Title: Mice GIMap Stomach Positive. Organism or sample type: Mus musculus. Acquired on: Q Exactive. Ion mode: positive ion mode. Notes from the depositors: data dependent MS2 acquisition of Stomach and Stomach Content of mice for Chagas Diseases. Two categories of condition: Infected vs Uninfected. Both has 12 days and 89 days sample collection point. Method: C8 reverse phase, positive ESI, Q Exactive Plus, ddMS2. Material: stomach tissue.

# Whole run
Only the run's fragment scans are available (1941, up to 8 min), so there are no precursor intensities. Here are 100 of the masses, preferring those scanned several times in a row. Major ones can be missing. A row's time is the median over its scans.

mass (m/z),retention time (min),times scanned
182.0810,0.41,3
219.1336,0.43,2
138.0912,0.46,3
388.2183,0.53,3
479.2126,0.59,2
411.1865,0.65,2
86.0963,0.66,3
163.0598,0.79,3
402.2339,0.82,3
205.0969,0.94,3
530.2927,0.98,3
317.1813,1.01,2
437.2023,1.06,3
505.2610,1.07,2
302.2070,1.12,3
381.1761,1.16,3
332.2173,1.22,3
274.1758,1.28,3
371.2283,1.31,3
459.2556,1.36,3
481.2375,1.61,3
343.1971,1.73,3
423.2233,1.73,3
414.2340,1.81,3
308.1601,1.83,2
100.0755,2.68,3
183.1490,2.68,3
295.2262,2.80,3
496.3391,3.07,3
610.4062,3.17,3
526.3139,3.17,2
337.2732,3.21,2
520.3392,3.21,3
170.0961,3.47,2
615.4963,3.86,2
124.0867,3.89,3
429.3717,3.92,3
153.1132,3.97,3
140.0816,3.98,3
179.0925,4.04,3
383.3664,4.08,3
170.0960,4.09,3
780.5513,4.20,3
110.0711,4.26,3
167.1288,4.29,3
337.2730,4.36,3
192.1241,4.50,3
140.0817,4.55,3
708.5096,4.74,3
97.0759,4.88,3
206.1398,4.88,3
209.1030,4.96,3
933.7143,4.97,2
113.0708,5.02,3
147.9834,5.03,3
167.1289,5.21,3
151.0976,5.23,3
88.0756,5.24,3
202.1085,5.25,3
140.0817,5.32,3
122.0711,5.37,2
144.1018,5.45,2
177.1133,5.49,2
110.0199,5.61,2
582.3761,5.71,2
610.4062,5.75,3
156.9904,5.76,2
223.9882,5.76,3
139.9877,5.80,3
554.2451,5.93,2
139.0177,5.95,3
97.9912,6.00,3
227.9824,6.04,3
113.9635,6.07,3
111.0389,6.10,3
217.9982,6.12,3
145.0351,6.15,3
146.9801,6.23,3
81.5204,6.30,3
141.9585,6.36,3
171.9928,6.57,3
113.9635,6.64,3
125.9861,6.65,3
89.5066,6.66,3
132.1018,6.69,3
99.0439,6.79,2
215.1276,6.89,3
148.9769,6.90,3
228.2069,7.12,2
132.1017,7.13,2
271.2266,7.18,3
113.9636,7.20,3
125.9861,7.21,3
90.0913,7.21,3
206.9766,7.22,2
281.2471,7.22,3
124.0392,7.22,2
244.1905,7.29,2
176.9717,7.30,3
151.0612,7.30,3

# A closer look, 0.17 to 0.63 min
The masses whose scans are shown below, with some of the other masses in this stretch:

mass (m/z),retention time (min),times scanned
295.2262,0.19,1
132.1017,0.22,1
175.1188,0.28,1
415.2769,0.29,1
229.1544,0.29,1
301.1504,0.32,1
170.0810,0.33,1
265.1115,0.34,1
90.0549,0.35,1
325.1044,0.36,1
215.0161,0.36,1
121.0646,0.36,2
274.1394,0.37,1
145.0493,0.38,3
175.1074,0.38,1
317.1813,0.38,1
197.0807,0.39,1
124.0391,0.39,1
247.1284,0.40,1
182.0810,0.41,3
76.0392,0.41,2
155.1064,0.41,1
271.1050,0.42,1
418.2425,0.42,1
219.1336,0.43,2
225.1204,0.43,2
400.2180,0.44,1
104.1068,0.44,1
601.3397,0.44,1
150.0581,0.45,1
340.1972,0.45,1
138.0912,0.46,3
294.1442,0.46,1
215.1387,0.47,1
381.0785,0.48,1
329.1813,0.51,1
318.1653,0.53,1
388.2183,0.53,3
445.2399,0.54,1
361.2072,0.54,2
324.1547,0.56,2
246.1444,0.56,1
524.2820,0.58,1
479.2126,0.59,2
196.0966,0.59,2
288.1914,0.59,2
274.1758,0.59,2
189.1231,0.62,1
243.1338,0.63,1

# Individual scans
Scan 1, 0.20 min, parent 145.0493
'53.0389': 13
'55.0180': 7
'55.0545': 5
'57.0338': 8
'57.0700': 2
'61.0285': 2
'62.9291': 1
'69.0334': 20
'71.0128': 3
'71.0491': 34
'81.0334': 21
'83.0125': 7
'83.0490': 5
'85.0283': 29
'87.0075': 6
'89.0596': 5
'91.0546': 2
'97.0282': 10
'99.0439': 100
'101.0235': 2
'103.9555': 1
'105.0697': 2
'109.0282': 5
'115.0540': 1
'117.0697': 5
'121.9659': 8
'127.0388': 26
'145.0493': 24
Composition C6H9O4+; not identified further.
Assigned peaks: 53.0389: C4H5+ (C2H4O4 lost) | 55.0180: C3H3O+ (C3H6O3 lost) | 55.0545: C4H7+ (C2H2O4 lost) | 57.0338: C3H5O+ (C3H4O3 lost) | 69.0334: C4H5O+ (C2H4O3 lost) | 71.0491: C4H7O+ (C2H2O3 lost) | 81.0334: C5H5O+ (CH2O2 + H2O lost) | 83.0125: C4H3O2+ (C2H6O2 lost) | 83.0490: C5H7O+ (CH2O3 lost) | 85.0283: C4H5O2+ (C2H4O2 lost) | 87.0075: C3H3O3+ (C3H6O lost) | 89.0596: C4H9O2+ (C2O2 lost) | 97.0282: C5H5O2+ (CH4O2 lost) | 99.0439: C5H7O2+ (CH2O2 lost) | 109.0282: C6H5O2+ (2 H2O lost) | 127.0388: C6H7O3+ (H2O lost) | 145.0493: C6H9O4+ (precursor)

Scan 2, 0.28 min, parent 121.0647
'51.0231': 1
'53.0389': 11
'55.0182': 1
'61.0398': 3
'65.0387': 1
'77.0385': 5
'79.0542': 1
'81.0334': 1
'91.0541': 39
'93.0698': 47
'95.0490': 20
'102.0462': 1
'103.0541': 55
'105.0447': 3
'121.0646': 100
Composition C8H9O+; not identified further.
Assigned peaks: 53.0389: C4H5+ (C4H4O lost) | 77.0385: C6H5+ (C2H4O lost) | 91.0541: C7H7+ (CH2O lost) | 93.0698: C7H9+ (CO lost) | 95.0490: C6H7O+ (C2H2 lost) | 103.0541: C8H7+ (H2O lost) | 121.0646: C8H9O+ (precursor)

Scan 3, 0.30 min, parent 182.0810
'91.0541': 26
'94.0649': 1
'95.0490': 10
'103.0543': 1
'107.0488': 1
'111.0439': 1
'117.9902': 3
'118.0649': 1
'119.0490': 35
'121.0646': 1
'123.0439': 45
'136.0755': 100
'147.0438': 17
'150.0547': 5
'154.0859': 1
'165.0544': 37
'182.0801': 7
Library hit: Tyrosine; C9H11NO3; [M+H]+; NC(Cc1ccc(O)cc1)C(=O)O.
Assigned peaks: 91.0541: C7H7+ (C2H5NO3 lost) | 95.0490: C6H7O+ (C3H5NO2 lost) | 103.0543: C8H7+ (CH5NO3 lost) | 107.0488: C7H7O+ (C2H5NO2 lost) | 118.0649: C8H8N+ (CH2O2 + H2O lost) | 119.0490: C8H7O+ (CH5NO2 lost) | 121.0646: C8H9O+ (CH3NO2 lost) | 123.0439: C7H7O2+ (C2H5NO lost) | 136.0755: C8H10NO+ (CH2O2 lost) | 147.0438: C9H7O2+ (H2O + NH3 lost) | 165.0544: C9H9O3+ (NH3 lost) | 182.0801: C9H12NO3+ (precursor)

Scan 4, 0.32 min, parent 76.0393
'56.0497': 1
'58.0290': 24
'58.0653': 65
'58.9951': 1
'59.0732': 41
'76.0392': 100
Likely formula C2H5NO2 ([M+H]+, ion C2H6NO2+).

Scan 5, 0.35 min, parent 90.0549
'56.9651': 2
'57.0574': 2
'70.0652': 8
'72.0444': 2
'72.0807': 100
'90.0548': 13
Composition C3H8NO2+; not identified further. Possibly formed in the source. Much of the strong signal is not assigned to this ion.

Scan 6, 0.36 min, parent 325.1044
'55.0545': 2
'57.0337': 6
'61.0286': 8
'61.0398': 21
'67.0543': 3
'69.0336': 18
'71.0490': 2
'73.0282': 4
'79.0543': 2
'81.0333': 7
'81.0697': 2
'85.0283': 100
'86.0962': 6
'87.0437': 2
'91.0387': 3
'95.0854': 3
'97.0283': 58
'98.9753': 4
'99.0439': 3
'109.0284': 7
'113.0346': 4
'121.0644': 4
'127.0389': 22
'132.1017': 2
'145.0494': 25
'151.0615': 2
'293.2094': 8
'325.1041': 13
Small ions: 145.0494 C6H9O4+, 127.0389 C6H7O3+, 109.0284 C6H5O2+, 97.0283 C5H5O2+, 86.0962 C5H12N+, 85.0283 C4H5O2+, 81.0333 C5H5O+, 69.0336 C4H5O+, 61.0286 C2H5O2+, 57.0337 C3H5O+. No formula scored well. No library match.

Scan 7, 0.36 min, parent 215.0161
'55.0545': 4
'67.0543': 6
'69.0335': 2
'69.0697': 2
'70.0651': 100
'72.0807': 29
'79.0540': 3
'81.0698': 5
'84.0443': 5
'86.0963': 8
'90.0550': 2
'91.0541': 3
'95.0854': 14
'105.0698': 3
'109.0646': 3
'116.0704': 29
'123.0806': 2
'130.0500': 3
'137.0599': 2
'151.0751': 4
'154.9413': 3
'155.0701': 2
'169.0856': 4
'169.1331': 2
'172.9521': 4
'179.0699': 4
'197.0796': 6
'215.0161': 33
No formula scored well. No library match.

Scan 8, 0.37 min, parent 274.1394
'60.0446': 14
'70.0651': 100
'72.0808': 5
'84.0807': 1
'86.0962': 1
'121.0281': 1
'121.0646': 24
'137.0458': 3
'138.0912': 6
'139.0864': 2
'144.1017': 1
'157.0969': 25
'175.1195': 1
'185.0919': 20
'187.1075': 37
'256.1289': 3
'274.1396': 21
Likely formula C11H19N3O5 ([M+H]+, ion C11H20N3O5+).
Structure candidates for C11H19N3O5 [M+H]+, most likely first: Pro-Ser-Ala, CC(NC(=O)C(CO)NC(=O)C1CCCN1)C(=O)O 0.14 | something else 0.86
Assigned peaks: 60.0446: C2H6NO+ | 70.0651: C4H8N+ | 72.0808: C4H10N+ | 121.0646: C8H9O+ | 138.0912: C8H12NO+ | 157.0969: C7H13N2O2+ | 185.0919: C8H13N2O3+ (C3H7NO2 lost) | 187.1075: C8H15N2O3+ (C3H5NO2 lost) | 274.1396: C11H20N3O5+ (precursor)

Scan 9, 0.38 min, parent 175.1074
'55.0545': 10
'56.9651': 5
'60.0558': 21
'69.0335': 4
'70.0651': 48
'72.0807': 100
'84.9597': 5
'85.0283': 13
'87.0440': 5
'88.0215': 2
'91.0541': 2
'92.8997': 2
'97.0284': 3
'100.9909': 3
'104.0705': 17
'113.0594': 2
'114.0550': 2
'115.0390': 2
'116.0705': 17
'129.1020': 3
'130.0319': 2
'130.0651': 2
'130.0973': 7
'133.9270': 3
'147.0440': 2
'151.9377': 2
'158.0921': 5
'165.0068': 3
Likely formula C7H14N2O3 ([M+H]+, ion C7H15N2O3+). Class: Carboxylic acids and derivatives.
Assigned peaks: 55.0545: C4H7+ | 69.0335: C4H5O+ | 70.0651: C4H8N+ | 72.0807: C4H10N+ | 85.0283: C4H5O2+ (C3H10N2O lost) | 87.0440: C4H7O2+ (C3H8N2O lost) | 104.0705: C4H10NO2+ (C3H5NO lost) | 116.0705: C5H10NO2+ (C2H5NO lost)

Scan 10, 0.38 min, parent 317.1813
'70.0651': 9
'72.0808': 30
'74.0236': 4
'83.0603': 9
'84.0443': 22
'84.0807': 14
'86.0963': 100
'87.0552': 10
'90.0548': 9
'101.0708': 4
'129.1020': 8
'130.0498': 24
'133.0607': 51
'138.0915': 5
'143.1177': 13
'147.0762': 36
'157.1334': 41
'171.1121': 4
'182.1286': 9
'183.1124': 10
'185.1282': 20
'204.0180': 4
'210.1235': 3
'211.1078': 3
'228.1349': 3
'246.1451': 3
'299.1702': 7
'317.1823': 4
Likely formula C13H24N4O5 ([M+H]+, ion C13H25N4O5+).
Structure candidates for C13H24N4O5 [M+H]+, most likely first: Gly-Ile-Gln, CCC(C)C(NC(=O)CN)C(=O)NC(CCC(N)=O)C(=O)O 0.09 | Gly-Leu-Gln, CC(C)CC(NC(=O)CN)C(=O)NC(CCC(N)=O)C(=O)O 0.05 | Leu-Ala-Asn, CC(C)CC(N)C(=O)NC(C)C(=O)NC(CC(N)=O)C(=O)O 0.04 | something else 0.82
Assigned peaks: 70.0651: C4H8N+ | 72.0808: C4H10N+ | 74.0236: C2H4NO2+ | 83.0603: C4H7N2+ | 84.0443: C4H6NO+ | 84.0807: C5H10N+ | 86.0963: C5H12N+ | 87.0552: C3H7N2O+ | 90.0548: C3H8NO2+ | 129.1020: C6H13N2O+ | 130.0498: C5H8NO3+ | 133.0607: C4H9N2O3+ | 138.0915: C8H12NO+ | 143.1177: C7H15N2O+ | 147.0762: C5H11N2O3+ | 157.1334: C8H17N2O+ | 182.1286: C9H16N3O+ | 183.1124: C9H15N2O2+ | 185.1282: C9H17N2O2+ | 299.1702: C13H23N4O4+ (H2O lost) | 317.1823: C13H25N4O5+ (precursor)

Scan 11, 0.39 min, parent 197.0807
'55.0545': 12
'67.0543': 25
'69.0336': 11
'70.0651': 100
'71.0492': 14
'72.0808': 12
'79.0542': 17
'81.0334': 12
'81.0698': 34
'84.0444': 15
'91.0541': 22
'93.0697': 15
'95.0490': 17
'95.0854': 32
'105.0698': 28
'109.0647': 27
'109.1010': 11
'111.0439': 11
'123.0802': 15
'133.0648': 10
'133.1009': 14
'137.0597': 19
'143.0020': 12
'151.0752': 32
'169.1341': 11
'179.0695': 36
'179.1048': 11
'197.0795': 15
Losses from the precursor: H2O to 179.0695, CH2O2 to 151.0752, C2H4O2 to 137.0597, C2H2O3 to 123.0802. Small ions: 151.0752 C9H11O2+, 137.0597 C8H9O2+, 123.0802 C8H11O+, 111.0439 C6H7O2+, 109.1010 C8H13+, 109.0647 C7H9O+, 105.0698 C8H9+, 95.0854 C7H11+, 95.0490 C6H7O+, 93.0697 C7H9+, 91.0541 C7H7+, 81.0698 C6H9+, 81.0334 C5H5O+, 79.0542 C6H7+, 71.0492 C4H7O+, 69.0336 C4H5O+, 67.0543 C5H7+, 55.0545 C4H7+. Possible markers: 91.0541 (benzyl or tropylium). No formula scored well. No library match.

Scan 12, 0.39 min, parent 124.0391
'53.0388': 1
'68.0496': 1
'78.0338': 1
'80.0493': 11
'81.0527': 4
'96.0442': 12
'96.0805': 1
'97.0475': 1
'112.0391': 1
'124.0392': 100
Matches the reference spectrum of nicotinic acid. Formula C6H5NO2, ion [M+H]+, structure O=C(O)c1cccnc1. Ambiguous: Isonicotinic acid (O=C(O)c1ccncc1) fits too.
Assigned peaks: 53.0388: C4H5+ (C2HNO2 lost) | 68.0496: C4H6N+ (C2O2 lost) | 78.0338: C5H4N+ (CH2O2 lost) | 80.0493: C5H6N+ (CO2 lost) | 96.0442: C5H6NO+ (CO lost) | 124.0392: C6H6NO2+ (precursor)

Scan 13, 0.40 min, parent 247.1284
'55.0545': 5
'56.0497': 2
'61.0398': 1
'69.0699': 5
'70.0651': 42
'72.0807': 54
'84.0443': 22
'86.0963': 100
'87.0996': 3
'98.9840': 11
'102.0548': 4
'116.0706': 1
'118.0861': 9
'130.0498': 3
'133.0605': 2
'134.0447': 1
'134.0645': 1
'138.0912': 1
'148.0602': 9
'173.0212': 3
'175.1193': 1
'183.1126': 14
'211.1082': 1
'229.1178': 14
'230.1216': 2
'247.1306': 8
Likely formula C10H18N2O5 ([M+H]+, ion C10H19N2O5+). Class: Carboxylic acids and derivatives.
Structure candidates for C10H18N2O5 [M+H]+, most likely first: Ile-Asp, CCC(C)C(N)C(=O)NC(CC(=O)O)C(=O)O 0.14 | Leu-Asp, CC(C)CC(N)C(=O)NC(CC(=O)O)C(=O)O 0.12 | Asp-Ile, CCC(C)C(NC(=O)C(N)CC(=O)O)C(=O)O 0.03 | something else 0.71
Assigned peaks: 55.0545: C4H7+ | 69.0699: C5H9+ | 70.0651: C4H8N+ | 72.0807: C4H10N+ | 84.0443: C4H6NO+ | 86.0963: C5H12N+ | 102.0548: C4H8NO2+ | 118.0861: C5H12NO2+ | 148.0602: C5H10NO4+ (C5H9NO lost) | 183.1126: C9H15N2O2+ (CH2O2 + H2O lost) | 229.1178: C10H17N2O4+ (H2O lost) | 247.1306: C10H19N2O5+ (precursor)

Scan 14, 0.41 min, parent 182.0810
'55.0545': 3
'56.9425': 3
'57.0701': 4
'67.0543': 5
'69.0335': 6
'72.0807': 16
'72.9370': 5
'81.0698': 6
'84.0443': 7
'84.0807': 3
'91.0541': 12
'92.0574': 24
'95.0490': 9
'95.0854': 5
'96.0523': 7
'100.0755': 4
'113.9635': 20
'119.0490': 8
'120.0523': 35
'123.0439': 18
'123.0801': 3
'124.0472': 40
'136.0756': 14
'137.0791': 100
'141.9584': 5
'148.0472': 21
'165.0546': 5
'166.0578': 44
Composition C9H12NO3+; not identified further. Much of the strong signal is not assigned to this ion.

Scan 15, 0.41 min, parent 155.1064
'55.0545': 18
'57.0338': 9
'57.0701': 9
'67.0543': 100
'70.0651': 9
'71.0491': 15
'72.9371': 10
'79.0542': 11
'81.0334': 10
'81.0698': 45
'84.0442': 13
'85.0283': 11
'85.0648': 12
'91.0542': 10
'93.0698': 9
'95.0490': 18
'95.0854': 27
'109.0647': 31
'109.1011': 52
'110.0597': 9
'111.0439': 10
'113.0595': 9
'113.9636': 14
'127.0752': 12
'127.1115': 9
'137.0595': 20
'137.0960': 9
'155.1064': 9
Likely formula C9H14O2 ([M+H]+, ion C9H15O2+).
Assigned peaks: 55.0545: C4H7+ | 57.0338: C3H5O+ (C6H10O lost) | 57.0701: C4H9+ (C5H6O2 lost) | 67.0543: C5H7+ (C4H8O2 lost) | 71.0491: C4H7O+ (C5H8O lost) | 79.0542: C6H7+ (C3H8O2 lost) | 81.0334: C5H5O+ (C4H10O lost) | 81.0698: C6H9+ (C3H6O2 lost) | 85.0283: C4H5O2+ (C5H10 lost) | 85.0648: C5H9O+ (C4H6O lost) | 91.0542: C7H7+ | 93.0698: C7H9+ (C2H6O2 lost) | 95.0490: C6H7O+ (C3H8O lost) | 95.0854: C7H11+ (C2H4O2 lost) | 109.0647: C7H9O+ (C2H6O lost) | 109.1011: C8H13+ (CH2O2 lost) | 111.0439: C6H7O2+ (C3H8 lost) | 113.0595: C6H9O2+ (C3H6 lost) | 127.0752: C7H11O2+ (C2H4 lost) | 127.1115: C8H15O+ (CO lost) | 137.0960: C9H13O+ (H2O lost) | 155.1064: C9H15O2+ (precursor)

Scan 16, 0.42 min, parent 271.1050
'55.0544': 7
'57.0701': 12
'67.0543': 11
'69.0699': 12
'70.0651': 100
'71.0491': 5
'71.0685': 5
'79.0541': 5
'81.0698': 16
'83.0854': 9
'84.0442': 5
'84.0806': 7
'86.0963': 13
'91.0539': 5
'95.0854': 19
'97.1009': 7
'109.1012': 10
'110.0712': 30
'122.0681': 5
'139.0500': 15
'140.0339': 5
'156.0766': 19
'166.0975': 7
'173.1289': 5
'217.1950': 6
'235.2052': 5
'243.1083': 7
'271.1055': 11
Small ions: 166.0975 C8H12N3O+, 156.0766 C6H10N3O2+, 139.0500 C6H7N2O2+, 110.0712 C5H8N3+, 109.1012 C8H13+, 97.1009 C7H13+, 95.0854 C7H11+, 86.0963 C5H12N+, 84.0806 C5H10N+, 83.0854 C6H11+, 81.0698 C6H9+, 71.0491 C4H7O+, 70.0651 C4H8N+, 69.0699 C5H9+, 67.0543 C5H7+, 57.0701 C4H9+, 55.0544 C4H7+. Possible markers: 110.0712 (histidine immonium), 70.0651 (proline immonium). No formula scored well. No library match.

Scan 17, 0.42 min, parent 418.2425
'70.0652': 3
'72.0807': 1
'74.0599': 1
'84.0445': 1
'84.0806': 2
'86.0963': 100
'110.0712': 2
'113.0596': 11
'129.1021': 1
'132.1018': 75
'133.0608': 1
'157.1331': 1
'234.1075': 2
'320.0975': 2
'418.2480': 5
Tentative composition C20H36NO8+.
Assigned peaks: 86.0963: C5H12N+ | 113.0596: C6H9O2+ | 132.1018: C6H14NO2+ | 418.2480: C20H36NO8+ (precursor)

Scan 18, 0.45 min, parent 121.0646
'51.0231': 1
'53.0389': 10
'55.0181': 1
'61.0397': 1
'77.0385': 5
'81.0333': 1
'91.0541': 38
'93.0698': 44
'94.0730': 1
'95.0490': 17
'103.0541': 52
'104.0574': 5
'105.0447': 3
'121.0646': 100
Composition C8H9O+; not identified further.
Assigned peaks: 53.0389: C4H5+ (C4H4O lost) | 77.0385: C6H5+ (C2H4O lost) | 91.0541: C7H7+ (CH2O lost) | 93.0698: C7H9+ (CO lost) | 95.0490: C6H7O+ (C2H2 lost) | 103.0541: C8H7+ (H2O lost) | 121.0646: C8H9O+ (precursor)

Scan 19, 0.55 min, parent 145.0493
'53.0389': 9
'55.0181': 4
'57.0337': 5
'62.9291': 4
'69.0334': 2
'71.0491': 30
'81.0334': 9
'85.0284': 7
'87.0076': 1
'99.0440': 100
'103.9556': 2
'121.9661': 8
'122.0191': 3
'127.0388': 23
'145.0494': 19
Composition C6H9O4+; not identified further.
Assigned peaks: 53.0389: C4H5+ (C2H4O4 lost) | 55.0181: C3H3O+ (C3H6O3 lost) | 57.0337: C3H5O+ (C3H4O3 lost) | 71.0491: C4H7O+ (C2H2O3 lost) | 81.0334: C5H5O+ (CH2O2 + H2O lost) | 85.0284: C4H5O2+ (C2H4O2 lost) | 99.0440: C5H7O2+ (CH2O2 lost) | 127.0388: C6H7O3+ (H2O lost) | 145.0494: C6H9O4+ (precursor)

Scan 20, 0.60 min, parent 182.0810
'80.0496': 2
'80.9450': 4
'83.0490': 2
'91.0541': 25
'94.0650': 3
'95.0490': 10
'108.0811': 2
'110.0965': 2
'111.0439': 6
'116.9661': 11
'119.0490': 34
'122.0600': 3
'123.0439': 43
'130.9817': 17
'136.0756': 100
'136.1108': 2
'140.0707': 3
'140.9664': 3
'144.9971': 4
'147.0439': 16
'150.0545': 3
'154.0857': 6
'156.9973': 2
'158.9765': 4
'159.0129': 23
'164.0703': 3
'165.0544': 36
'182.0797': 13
Composition C9H12NO3+; not identified further. Possibly formed in the source.
Assigned peaks: 91.0541: C7H7+ (C2H5NO3 lost) | 95.0490: C6H7O+ (C3H5NO2 lost) | 111.0439: C6H7O2+ (C3H5NO lost) | 119.0490: C8H7O+ (CH5NO2 lost) | 123.0439: C7H7O2+ (C2H5NO lost) | 136.0756: C8H10NO+ (CH2O2 lost) | 147.0439: C9H7O2+ (H2O + NH3 lost) | 154.0857: C8H12NO2+ (CO lost) | 165.0544: C9H9O3+ (NH3 lost) | 182.0797: C9H12NO3+ (precursor)

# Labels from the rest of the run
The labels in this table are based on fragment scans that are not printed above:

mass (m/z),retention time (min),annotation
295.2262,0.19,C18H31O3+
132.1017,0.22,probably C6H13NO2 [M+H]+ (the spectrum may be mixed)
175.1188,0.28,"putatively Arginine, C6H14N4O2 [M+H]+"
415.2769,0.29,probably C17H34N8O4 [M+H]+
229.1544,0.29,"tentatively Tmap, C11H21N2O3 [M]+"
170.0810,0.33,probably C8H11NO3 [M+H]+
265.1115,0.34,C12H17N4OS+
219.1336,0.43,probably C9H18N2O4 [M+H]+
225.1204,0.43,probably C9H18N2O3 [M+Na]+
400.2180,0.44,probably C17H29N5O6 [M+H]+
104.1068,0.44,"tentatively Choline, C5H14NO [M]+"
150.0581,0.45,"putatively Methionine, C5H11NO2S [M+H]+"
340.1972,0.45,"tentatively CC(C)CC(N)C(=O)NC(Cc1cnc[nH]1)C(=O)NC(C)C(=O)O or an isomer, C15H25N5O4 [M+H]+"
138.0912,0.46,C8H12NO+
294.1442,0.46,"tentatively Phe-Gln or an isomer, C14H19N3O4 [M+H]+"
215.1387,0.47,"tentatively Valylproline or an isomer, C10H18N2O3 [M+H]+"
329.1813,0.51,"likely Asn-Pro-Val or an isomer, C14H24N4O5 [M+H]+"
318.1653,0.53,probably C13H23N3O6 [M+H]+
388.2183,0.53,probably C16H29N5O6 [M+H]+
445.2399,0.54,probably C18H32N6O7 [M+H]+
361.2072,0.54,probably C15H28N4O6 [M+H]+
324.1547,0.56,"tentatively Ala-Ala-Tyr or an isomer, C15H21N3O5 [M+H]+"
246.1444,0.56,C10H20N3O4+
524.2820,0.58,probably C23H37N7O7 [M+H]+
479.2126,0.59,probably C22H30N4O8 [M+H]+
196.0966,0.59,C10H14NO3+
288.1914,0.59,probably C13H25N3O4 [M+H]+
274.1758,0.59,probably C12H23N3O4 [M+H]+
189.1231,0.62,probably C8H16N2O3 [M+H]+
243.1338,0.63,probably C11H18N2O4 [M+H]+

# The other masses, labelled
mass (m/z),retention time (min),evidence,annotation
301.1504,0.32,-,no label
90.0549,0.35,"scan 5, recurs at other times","probably C3H8NO2+ (the spectrum may be mixed) (perhaps background, or a peak's tail)"
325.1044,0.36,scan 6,no label
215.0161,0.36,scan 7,no label
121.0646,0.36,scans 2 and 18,C8H9O+
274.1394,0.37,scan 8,probably C11H19N3O5 [M+H]+
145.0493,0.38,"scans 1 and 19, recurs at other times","C6H9O4+ (perhaps background, or a peak's tail)"
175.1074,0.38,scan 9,probably C7H14N2O3 [M+H]+
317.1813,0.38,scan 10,probably C13H24N4O5 [M+H]+
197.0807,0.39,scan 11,no label
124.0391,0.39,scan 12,"putatively nicotinic acid or an isomer, C6H5NO2 [M+H]+"
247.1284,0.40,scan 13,probably C10H18N2O5 [M+H]+
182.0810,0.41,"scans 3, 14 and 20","putatively Tyrosine, C9H11NO3 [M+H]+"
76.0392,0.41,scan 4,probably C2H5NO2 [M+H]+
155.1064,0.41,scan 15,probably C9H14O2 [M+H]+
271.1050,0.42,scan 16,no label
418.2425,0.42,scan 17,tentatively C20H36NO8+
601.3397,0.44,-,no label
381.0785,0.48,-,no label